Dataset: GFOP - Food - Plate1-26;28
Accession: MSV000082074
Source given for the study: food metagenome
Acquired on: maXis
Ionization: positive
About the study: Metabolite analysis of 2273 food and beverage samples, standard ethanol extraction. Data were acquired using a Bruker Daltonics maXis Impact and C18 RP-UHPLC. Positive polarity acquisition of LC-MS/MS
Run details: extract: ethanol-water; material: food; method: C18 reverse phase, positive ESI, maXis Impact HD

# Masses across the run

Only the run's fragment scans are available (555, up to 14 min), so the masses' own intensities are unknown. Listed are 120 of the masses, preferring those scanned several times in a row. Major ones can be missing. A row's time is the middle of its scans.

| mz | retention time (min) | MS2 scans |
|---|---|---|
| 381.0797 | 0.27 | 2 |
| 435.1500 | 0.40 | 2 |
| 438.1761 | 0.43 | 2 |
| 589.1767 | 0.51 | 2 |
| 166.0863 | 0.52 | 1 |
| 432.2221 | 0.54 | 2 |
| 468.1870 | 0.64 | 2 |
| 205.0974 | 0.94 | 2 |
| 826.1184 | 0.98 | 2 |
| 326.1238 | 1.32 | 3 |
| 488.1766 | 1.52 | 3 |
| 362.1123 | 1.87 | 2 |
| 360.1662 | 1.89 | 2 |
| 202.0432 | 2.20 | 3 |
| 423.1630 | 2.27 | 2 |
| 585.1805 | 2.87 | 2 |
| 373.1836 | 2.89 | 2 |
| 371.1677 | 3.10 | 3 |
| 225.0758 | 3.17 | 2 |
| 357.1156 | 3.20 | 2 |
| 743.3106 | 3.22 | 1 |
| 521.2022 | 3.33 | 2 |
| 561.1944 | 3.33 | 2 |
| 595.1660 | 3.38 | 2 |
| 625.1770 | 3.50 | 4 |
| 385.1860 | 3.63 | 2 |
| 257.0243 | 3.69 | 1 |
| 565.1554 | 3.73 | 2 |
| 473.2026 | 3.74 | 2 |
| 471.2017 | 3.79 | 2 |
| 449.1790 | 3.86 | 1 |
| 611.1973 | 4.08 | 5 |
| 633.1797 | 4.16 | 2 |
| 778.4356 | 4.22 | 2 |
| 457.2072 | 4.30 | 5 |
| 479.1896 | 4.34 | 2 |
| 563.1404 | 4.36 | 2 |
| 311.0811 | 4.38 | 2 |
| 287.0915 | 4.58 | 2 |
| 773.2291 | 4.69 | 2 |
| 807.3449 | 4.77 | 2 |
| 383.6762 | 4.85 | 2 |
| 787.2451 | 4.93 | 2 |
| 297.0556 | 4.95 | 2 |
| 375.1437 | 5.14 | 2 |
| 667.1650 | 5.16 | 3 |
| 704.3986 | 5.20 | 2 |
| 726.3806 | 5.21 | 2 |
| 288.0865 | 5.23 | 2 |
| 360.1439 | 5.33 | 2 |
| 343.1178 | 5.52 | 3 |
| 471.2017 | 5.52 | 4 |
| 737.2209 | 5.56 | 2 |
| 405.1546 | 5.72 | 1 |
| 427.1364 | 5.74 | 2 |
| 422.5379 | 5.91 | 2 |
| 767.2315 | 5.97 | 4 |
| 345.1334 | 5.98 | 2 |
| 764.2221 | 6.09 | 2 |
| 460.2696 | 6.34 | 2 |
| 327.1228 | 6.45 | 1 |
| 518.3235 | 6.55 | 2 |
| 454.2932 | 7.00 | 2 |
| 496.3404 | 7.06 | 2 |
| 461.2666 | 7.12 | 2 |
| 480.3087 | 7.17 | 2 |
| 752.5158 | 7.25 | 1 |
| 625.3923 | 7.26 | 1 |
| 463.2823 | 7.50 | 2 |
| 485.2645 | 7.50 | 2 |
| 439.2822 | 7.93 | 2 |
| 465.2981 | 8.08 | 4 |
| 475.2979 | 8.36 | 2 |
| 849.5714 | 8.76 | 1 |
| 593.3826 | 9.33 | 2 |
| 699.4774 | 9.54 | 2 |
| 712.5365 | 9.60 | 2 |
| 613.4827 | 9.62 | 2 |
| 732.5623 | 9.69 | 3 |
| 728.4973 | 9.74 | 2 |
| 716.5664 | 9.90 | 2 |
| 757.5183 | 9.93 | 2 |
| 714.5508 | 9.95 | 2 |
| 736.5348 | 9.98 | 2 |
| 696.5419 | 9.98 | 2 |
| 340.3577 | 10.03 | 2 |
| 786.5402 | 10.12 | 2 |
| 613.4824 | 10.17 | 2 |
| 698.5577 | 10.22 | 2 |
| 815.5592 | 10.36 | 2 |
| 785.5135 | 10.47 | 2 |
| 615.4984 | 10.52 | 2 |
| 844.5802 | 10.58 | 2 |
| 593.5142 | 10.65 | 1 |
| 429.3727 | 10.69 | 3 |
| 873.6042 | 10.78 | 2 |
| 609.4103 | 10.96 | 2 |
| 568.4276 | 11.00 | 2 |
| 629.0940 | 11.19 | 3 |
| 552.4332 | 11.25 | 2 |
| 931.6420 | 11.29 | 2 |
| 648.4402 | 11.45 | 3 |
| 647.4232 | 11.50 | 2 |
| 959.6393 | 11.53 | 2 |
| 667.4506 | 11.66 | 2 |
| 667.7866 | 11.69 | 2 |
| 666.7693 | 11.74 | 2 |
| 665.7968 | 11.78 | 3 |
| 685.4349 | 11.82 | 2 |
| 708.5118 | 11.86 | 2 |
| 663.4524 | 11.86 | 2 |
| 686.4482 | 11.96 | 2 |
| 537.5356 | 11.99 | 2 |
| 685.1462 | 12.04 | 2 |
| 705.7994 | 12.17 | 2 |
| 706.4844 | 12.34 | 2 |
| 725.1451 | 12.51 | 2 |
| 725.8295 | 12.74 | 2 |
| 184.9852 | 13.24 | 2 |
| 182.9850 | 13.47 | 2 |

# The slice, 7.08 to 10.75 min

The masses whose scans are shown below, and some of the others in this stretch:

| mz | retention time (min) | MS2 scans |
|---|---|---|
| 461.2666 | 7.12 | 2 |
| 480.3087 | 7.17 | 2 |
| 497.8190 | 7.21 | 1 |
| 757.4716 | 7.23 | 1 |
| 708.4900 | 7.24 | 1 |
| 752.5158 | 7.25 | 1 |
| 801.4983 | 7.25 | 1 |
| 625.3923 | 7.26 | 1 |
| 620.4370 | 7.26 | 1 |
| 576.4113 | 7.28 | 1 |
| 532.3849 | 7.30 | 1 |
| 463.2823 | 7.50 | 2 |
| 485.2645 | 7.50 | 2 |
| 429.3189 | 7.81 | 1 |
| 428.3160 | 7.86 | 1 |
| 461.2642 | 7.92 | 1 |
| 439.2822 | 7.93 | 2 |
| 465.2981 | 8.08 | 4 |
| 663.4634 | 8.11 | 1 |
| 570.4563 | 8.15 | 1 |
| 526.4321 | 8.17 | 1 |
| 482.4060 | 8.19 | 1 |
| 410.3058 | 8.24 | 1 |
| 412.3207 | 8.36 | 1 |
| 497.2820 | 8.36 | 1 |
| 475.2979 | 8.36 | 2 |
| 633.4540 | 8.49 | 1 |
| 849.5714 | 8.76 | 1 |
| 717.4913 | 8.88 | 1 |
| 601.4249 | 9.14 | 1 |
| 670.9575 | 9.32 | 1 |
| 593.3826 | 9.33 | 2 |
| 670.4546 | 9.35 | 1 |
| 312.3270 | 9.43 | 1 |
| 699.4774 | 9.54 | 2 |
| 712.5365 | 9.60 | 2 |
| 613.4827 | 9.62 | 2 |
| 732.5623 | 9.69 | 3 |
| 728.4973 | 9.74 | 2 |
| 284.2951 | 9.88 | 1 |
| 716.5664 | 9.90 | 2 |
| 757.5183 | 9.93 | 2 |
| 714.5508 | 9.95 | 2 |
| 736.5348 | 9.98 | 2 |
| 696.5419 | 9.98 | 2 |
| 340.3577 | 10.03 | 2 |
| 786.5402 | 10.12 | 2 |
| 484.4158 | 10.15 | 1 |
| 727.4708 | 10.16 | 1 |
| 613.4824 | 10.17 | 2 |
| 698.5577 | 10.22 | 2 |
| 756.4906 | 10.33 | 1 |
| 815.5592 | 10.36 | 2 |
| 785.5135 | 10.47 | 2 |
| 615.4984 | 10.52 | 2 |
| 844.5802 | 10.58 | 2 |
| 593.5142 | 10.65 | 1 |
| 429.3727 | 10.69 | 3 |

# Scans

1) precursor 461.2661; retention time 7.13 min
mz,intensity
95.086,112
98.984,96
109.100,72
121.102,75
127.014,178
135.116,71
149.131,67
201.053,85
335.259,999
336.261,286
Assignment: C23H42O7P+; most likely C23H41O7P as [M+H]+. No structure assigned.
Possible structures for C23H41O7P [M+H]+ (probability): 0.44 CCC=CCC=CCC=CCCCCCCCC(=O)OCC(O)COP(=O)(O)OCC | 0.04 CCC=CCC=CCC=CCCCCCCCC(=O)OC(CO)COP(=O)(O)OCC (in silico) | 0.52 other
Peak formulas, by exact mass: 335.259: C21H35O3+ | 201.053: C12H9O3+ | 149.131: C11H17+ | 135.116: C10H15+ | 121.102: C9H13+ | 98.984: H4O4P+ | 95.086: C7H11+

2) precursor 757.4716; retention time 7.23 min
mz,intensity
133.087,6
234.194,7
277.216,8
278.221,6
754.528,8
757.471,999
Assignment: Composition C38H70NaO13+; not identified further. This ion alone may not settle the call.

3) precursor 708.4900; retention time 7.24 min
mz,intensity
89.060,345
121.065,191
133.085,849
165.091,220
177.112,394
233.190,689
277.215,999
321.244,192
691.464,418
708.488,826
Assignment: C36H70NO12+; most likely C36H66O12 as [M+NH4]+. No structure assigned.
Possible structures for C36H66O12 [M+NH4]+ (probability): 0.44 Octoxynol-11, CC(C)(C)CC(C)(C)c1ccc(OCCOCCOCCOCCOCCOCCOCCOCCOCCOCCOCCO)cc1 | 0.20 CCCCCCCCc1ccc(OCCOCCOCCOCCOCCOCCOCCOCCOCCOCCOCCO)cc1 | 0.36 other
Peak formulas, by exact mass: 708.488: precursor | 691.464: C36H67O12+ | 321.244: C23H31N+• | 277.215: C18H29O2+ | 233.190: C16H25O+ | 177.112: C8H17O4+ | 165.091: C10H13O2+ | 133.085: C6H13O3+ | 121.065: C8H9O+ | 89.060: C4H9O2+

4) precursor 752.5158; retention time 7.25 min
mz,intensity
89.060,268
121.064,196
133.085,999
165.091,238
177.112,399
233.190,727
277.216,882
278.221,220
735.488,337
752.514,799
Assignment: C38H74NO13+; most likely C38H70O13 as [M+NH4]+. No structure assigned.
Possible structures for C38H70O13 [M+NH4]+ (probability): 0.48 CC(C)(C)CC(C)(C)c1ccc(OCCOCCOCCOCCOCCOCCOCCOCCOCCOCCOCCOCCO)cc1 | 0.12 CCCCCCCCc1ccc(OCCOCCOCCOCCOCCOCCOCCOCCOCCOCCOCCOCCO)cc1 | 0.40 other
Peak formulas, by exact mass: 752.514: precursor | 735.488: C38H71O13+ | 277.216: C18H29O2+ | 233.190: C16H25O+ | 177.112: C8H17O4+ | 165.091: C10H13O2+ | 133.085: C6H13O3+ | 121.064: C8H9O+ | 89.060: C4H9O2+

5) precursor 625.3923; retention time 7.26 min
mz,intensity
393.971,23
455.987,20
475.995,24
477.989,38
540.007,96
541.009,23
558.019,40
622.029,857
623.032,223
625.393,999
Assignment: Composition C32H58NaO10+; not identified further. This ion alone may not settle the call. Much of the strong signal is not assigned to this ion.

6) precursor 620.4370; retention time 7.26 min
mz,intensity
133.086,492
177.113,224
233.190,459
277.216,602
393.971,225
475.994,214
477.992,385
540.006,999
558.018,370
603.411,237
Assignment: Composition C32H62NO10+; not identified further.

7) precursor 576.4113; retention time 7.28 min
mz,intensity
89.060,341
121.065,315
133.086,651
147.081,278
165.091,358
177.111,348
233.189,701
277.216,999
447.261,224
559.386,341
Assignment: Tentatively Anapoe-X-114, CC(C)(C)CC(C)(C)c1ccc(OCCOCCOCCOCCOCCOCCOCCOCCO)cc1 (C30H54O9, [M+NH4]+).
Possible structures for C30H54O9 [M+NH4]+ (probability): 0.58 Anapoe-X-114, CC(C)(C)CC(C)(C)c1ccc(OCCOCCOCCOCCOCCOCCOCCOCCO)cc1 | 0.42 other
Peak formulas, by exact mass: 277.216: C18H29O2+ | 233.189: C16H25O+ | 177.111: C8H17O4+ | 165.091: C10H13O2+ | 147.081: C10H11O+ | 133.086: C6H13O3+ | 121.065: C8H9O+ | 89.060: C4H9O2+

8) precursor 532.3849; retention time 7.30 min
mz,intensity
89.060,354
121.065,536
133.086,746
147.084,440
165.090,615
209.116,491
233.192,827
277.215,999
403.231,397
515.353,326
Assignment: Ion formula probably C28H54NO8+. The call may need more than this one scan.

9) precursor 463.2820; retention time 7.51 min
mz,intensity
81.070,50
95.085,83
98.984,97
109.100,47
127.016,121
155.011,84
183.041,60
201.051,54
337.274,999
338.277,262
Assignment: [M+H]+ of C23H43O7P; a weak lead is CCCCCC=CCC=CCCCCCCCC(=O)OCC(O)COP(=O)(O)OCC or something close to it.
Possible structures for C23H43O7P [M+H]+ (probability): 0.41 CCCCCC=CCC=CCCCCCCCC(=O)OCC(O)COP(=O)(O)OCC | 0.05 CCCCCC=CCC=CCCCCCCCC(=O)OC(CO)COP(=O)(O)OCC (in silico) | 0.54 other
Peak formulas, by exact mass: 337.274: C21H37O3+ | 183.041: C5H12O5P+ | 155.011: C3H8O5P+ | 127.016: C2H8O4P+ | 109.100: C8H13+ | 98.984: H4O4P+ | 95.085: C7H11+ | 81.070: C6H9+

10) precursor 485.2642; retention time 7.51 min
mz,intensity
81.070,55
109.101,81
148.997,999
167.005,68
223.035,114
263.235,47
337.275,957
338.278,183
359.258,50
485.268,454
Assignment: Elutes with scan 9, and together they fit one molecule, C23H43O7P, as [M+H]+ there and [M+Na]+ here. [M+Na]+ of C23H43O7P; a weak lead is CCCCCC=CCC=CCCCCCCCC(=O)OCC(O)COP(=O)(O)OCC or something close to it.
Possible structures for C23H43O7P [M+Na]+ (probability): 0.35 CCCCCC=CCC=CCCCCCCCC(=O)OCC(O)COP(=O)(O)OCC | 0.07 CCCCCC=CCC=CCCCCCCCC(=O)OCC(O)COP(=O)(OC)OC (in silico) | 0.58 other
Peak formulas, by exact mass: 485.268: precursor | 337.275: C21H37O3+ | 263.235: C16H32NaO+ | 223.035: C5H13NaO6P+ | 148.997: C2H7NaO4P+ | 109.101: C8H13+ | 81.070: C6H9+

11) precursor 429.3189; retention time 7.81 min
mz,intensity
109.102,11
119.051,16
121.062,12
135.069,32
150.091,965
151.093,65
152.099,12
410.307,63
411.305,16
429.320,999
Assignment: Composition C27H42NO3+; not identified further. What was isolated is the M+1 isotope of that ion.

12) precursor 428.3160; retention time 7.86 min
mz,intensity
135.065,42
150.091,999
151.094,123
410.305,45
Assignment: Composition C27H42NO3+; not identified further.
Peak formulas, by exact mass: 410.305: C27H40NO2+ | 150.091: C9H12NO+

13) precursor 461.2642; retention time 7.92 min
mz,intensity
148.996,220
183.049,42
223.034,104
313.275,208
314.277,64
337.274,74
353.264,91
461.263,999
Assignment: [M+Na]+ of C21H43O7P; a weak lead is CCCCCCCCCCCCCCCC(=O)OCC(O)COP(=O)(O)OCC or something close to it. This ion alone may not settle the call.
Peak formulas, by exact mass: 461.263: precursor | 313.275: C19H37O3+ | 223.034: C5H13NaO6P+ | 148.996: C2H7NaO4P+

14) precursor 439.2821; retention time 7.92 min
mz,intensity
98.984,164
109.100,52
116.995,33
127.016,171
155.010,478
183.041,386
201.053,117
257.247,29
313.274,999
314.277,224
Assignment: Elutes with scan 13, and together they fit one molecule, C21H43O7P, as [M+Na]+ there and [M+H]+ here. [M+H]+ of C21H43O7P; a weak lead is CCCCCCCCCCCCCCCC(=O)OCC(O)COP(=O)(O)OCC or something close to it.
Peak formulas, by exact mass: 313.274: C19H37O3+ | 201.053: C5H14O6P+ | 183.041: C5H12O5P+ | 155.010: C3H8O5P+ | 127.016: C2H8O4P+ | 98.984: H4O4P+

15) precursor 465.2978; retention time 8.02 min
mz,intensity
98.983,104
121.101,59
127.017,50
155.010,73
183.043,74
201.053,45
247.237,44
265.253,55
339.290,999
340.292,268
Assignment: C23H46O7P+; most likely C23H45O7P as [M+H]+. No structure assigned.
Possible structures for C23H45O7P [M+H]+ (probability): 0.48 CCCCCCCCC=CCCCCCCCC(=O)OCC(O)COP(=O)(O)OCC | 0.19 CCCCCCCCC=CCCCCCCCC(=O)OCC(O)COP(=O)(OC)OC | 0.33 other
Peak formulas, by exact mass: 339.290: C21H39O3+ | 265.253: C18H33O+ | 201.053: C5H14O6P+ | 155.010: C3H8O5P+ | 121.101: C9H13+

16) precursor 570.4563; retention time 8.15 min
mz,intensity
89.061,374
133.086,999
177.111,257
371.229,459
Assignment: C29H64NO9+; most likely C29H60O9 as [M+NH4]+. No structure assigned. Class: Organooxygen compounds.
Possible structures for C29H60O9 [M+NH4]+ (probability): 0.26 CCCCCCCCCCCC(C)OCCOCCOCCOCCOCCOCCOCCOCCO | 0.14 CCCCCCCCCCCCCOCCOCCOCCOCCOCCOCCOCCOCCO | 0.04 CCCCCCCCCCC(CC)OCCOCCOCCOCCOCCOCCOCCOCCO (in silico) | 0.03 CCCCCCC(CCCCCC)OCCOCCOCCOCCOCCOCCOCCOCCO (in silico) | 0.53 other
Peak formulas, by exact mass: 177.111: C8H17O4+ | 133.086: C6H13O3+ | 89.061: C4H9O2+

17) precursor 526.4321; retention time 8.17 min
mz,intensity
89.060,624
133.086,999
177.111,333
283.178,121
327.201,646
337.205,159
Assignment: C27H60NO8+; most likely C27H56O8 as [M+NH4]+. No structure assigned.
Possible structures for C27H56O8 [M+NH4]+ (probability): 0.19 CCCCCCCCCCCCCOCCOCCOCCOCCOCCOCCOCCO | 0.10 CCCCCCCCCCCC(C)OCCOCCOCCOCCOCCOCCOCCO (in silico) | 0.71 other
Peak formulas, by exact mass: 327.201: C14H31O8+

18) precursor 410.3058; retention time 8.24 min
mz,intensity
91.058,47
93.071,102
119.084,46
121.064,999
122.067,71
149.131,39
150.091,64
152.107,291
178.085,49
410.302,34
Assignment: C27H40NO2+; most likely C27H39NO2 as [M+H]+. No structure assigned.
Peak formulas, by exact mass: 410.302: precursor | 152.107: C9H14NO+ | 150.091: C9H12NO+ | 121.064: C8H9O+ | 93.071: C7H9+

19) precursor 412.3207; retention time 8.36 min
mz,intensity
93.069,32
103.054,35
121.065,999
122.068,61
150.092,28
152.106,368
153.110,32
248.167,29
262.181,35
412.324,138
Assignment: Composition C27H42NO2+; not identified further.
Peak formulas, by exact mass: 412.324: precursor | 152.106: C9H14NO+ | 121.065: C8H9O+

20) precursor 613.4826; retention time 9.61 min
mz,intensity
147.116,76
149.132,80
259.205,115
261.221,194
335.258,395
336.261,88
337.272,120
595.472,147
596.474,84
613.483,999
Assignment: Composition C39H65O5+; not identified further.
Peak formulas, by exact mass: 613.483: precursor | 595.472: C39H63O4+ | 337.272: C21H37O3+ | 335.258: C21H35O3+ | 261.221: C18H29O+ | 259.205: C18H27O+ | 149.132: C11H17+ | 147.116: C11H15+

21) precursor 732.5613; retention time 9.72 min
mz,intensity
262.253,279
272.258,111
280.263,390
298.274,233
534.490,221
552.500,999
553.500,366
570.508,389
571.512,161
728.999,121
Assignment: C40H78NO10+; most likely C40H77NO10 as [M+H]+. No structure assigned. Class: Sphingolipids.
Peak formulas, by exact mass: 570.508: C34H68NO5+ | 552.500: C34H66NO4+ | 534.490: C34H64NO3+ | 298.274: C18H36NO2+ | 280.263: C18H34NO+ | 272.258: C16H34NO2+ | 262.253: C18H32N+

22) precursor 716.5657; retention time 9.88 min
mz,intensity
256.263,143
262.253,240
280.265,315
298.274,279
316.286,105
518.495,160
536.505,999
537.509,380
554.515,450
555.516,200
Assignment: C40H78NO9+; most likely C40H77NO9 as [M+H]+. No structure assigned. Class: Fatty Acyls.
Peak formulas, by exact mass: 554.515: C34H68NO4+ | 536.505: C34H66NO3+ | 298.274: C18H36NO2+ | 262.253: C18H32N+ | 256.263: C16H34NO+

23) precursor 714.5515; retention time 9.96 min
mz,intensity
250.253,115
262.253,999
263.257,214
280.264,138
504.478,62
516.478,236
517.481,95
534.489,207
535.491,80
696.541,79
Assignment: Tentatively the lipid HexCer 34:2;O3 (C40H75NO9, [M+H]+).
Peak formulas, by exact mass: 696.541: C40H74NO8+ | 534.489: C34H64NO3+ | 516.478: C34H62NO2+ | 504.478: C33H62NO2+ | 280.264: C18H34NO+ | 262.253: C18H32N+ | 250.253: C17H32N+

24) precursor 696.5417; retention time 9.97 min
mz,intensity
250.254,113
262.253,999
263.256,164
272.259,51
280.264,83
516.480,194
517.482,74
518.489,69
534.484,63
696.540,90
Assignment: Elutes with scan 23, and the two masses fit one molecule, C40H75NO9, as [M+H]+ there and [M+H-H2O]+ here. So this ion is probably C40H74NO8+.
Peak formulas, by exact mass: 696.540: precursor | 280.264: C18H34NO+ | 262.253: C18H32N+ | 250.254: C17H32N+

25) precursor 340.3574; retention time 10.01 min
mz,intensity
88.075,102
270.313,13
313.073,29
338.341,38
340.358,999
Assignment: Composition C22H46NO+; not identified further.
Possible structures for C22H45NO [M+H]+ (probability): 0.08 Docosanamide, CCCCCCCCCCCCCCCCCCCCCC(N)=O | 0.05 N-octadecylbutanamide, CCCCCCCCCCCCCCCCCCNC(=O)CCC | 0.03 4-(16-methylheptadecyl)morpholine, CC(C)CCCCCCCCCCCCCCCN1CCOCC1 | 0.84 other
Peak formulas, by exact mass: 340.358: precursor | 88.075: C4H10NO+

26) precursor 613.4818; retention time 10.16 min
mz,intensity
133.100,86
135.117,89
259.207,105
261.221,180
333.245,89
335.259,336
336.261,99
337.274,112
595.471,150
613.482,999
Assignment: C39H65O5+; most likely C39H64O5 as [M+H]+. No structure assigned.
Peak formulas, by exact mass: 613.482: precursor | 595.471: C39H63O4+ | 337.274: C21H37O3+ | 335.259: C21H35O3+ | 261.221: C18H29O+ | 135.117: C10H15+ | 133.100: C10H13+

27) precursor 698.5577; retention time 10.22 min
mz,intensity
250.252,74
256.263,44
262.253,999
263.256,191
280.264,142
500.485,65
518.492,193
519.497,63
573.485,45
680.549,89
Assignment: C40H76NO8+; most likely C40H75NO8 as [M+H]+. No structure assigned.
Peak formulas, by exact mass: 573.485: C37H65O4+ | 518.492: C34H64NO2+ | 280.264: C18H34NO+ | 262.253: C18H32N+ | 256.263: C16H34NO+ | 250.252: C17H32N+

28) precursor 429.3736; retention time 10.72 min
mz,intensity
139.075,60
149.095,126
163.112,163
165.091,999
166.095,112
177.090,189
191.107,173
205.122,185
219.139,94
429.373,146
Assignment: Composition C29H49O2+; not identified further.
Possible structures (probability): 0.12 Cc1c(C)c2c(c(C)c1O)C=CC(C)(CCCC(C)CCCC(C)CCCC(C)C)O2 as [M+H]+ | 0.09 Tocopherylquinone, CC1=C(C)C(=O)C(CCC(C)(O)CCCC(C)CCCC(C)CCCC(C)C)=C(C)C1=O as [M+H-H2O]+ | 0.04 Cc1c(C)c2c(c(C)c1O)CCC(C)(CCCC(C)CCCC(C)CCCC(C)(C)O)O2 as [M+H-H2O]+ | 0.03 13-hydroxy-alpha-tocopherol, Cc1c(C)c2c(c(C)c1O)CCC(C)(CCCC(C)CCCC(C)CCCC(C)CO)O2 as [M+H-H2O]+ | 0.72 other
Peak formulas, by exact mass: 429.373: precursor | 205.122: C13H17O2+ | 191.107: C12H15O2+ | 165.091: C10H13O2+ | 163.112: C11H15O+ | 139.075: C8H11O2+

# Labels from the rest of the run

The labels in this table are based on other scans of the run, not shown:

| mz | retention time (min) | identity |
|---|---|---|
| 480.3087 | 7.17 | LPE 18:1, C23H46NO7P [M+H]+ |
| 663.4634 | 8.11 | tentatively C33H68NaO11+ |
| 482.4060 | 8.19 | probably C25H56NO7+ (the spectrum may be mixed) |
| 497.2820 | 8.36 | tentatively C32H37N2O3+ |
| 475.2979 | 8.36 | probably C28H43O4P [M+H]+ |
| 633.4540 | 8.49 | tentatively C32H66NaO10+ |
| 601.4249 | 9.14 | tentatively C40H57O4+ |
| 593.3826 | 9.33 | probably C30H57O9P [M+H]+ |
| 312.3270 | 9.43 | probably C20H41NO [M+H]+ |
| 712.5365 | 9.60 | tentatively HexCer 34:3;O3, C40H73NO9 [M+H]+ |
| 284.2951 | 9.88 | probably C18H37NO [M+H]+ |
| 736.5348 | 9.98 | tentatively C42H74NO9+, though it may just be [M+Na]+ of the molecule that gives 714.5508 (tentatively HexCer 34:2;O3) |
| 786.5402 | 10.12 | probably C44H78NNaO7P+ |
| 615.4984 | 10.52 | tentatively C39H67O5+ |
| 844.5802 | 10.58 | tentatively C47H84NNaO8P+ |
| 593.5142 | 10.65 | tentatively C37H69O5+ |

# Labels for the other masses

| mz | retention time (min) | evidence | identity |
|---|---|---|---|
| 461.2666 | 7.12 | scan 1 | probably C23H41O7P [M+H]+ |
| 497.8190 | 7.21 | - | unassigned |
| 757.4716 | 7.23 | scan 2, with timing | probably [M+Na]+ of the molecule that gives 752.5158 (C38H70O13) |
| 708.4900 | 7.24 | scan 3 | probably C36H66O12 [M+NH4]+ |
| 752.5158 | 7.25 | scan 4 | probably C38H70O13 [M+NH4]+ |
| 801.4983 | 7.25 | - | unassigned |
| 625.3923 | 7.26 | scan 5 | probably C32H58NaO10+ (the spectrum may be mixed) |
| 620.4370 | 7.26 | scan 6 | probably C32H62NO10+ |
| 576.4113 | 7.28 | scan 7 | tentatively Anapoe-X-114, C30H54O9 [M+NH4]+, usually a lab contaminant |
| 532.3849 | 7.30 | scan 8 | tentatively C28H54NO8+ |
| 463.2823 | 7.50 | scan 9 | tentatively CCCCCC=CCC=CCCCCCCCC(=O)OCC(O)COP(=O)(O)OCC or an isomer, C23H43O7P [M+H]+ |
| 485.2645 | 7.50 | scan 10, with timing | probably [M+Na]+ of the molecule that gives 463.2823 (tentatively CCCCCC=CCC=CCCCCCCCC(=O)OCC(O)COP(=O)(O)OCC or an isomer) |
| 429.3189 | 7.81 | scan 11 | perhaps an isotope peak of C27H42NO3+ |
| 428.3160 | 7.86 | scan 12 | C27H42NO3+ |
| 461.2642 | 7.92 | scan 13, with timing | probably [M+Na]+ of the molecule that gives 439.2822 (tentatively CCCCCCCCCCCCCCCC(=O)OCC(O)COP(=O)(O)OCC or an isomer) |
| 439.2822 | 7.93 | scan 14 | tentatively CCCCCCCCCCCCCCCC(=O)OCC(O)COP(=O)(O)OCC or an isomer, C21H43O7P [M+H]+ |
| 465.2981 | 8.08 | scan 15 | probably C23H45O7P [M+H]+ |
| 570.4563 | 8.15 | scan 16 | probably C29H60O9 [M+NH4]+ |
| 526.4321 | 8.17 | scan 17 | probably C27H56O8 [M+NH4]+ |
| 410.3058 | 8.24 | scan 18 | probably C27H39NO2 [M+H]+ |
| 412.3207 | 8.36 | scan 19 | C27H42NO2+ |
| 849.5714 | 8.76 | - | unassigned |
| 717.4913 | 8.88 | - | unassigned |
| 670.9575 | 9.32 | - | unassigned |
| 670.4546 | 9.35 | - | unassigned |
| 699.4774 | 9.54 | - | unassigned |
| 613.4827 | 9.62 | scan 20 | C39H65O5+ |
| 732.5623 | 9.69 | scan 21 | probably C40H77NO10 [M+H]+ |
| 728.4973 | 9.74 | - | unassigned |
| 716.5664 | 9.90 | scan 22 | probably C40H77NO9 [M+H]+ |
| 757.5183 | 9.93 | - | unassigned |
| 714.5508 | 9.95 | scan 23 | tentatively HexCer 34:2;O3, C40H75NO9 [M+H]+ |
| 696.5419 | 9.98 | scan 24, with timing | probably [M+H-H2O]+ of the molecule that gives 714.5508 (tentatively HexCer 34:2;O3) |
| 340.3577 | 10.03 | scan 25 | C22H46NO+ |
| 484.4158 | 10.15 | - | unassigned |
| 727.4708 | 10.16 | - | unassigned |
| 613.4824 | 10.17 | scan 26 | probably C39H64O5 [M+H]+ |
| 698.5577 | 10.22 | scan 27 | probably C40H75NO8 [M+H]+ |
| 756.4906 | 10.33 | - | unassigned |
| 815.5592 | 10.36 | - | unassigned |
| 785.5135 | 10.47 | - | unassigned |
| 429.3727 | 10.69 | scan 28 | C29H49O2+ |

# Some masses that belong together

- At 7.25 min, 2 masses probably come from one molecule, C38H70O13: 752.5158 [M+NH4]+ and 757.4716 [M+Na]+.
- At 7.50 min, 2 masses probably come from one molecule, tentatively CCCCCC=CCC=CCCCCCCCC(=O)OCC(O)COP(=O)(O)OCC or an isomer (C23H43O7P): 463.2823 [M+H]+ and 485.2645 [M+Na]+.
- At 7.93 min, 2 masses probably come from one molecule, tentatively CCCCCCCCCCCCCCCC(=O)OCC(O)COP(=O)(O)OCC or an isomer (C21H43O7P): 439.2822 [M+H]+ and 461.2642 [M+Na]+.
- At 9.95 min, 2 masses probably come from one molecule, tentatively HexCer 34:2;O3 (C40H75NO9): 714.5508 [M+H]+ and 696.5419 [M+H-H2O]+.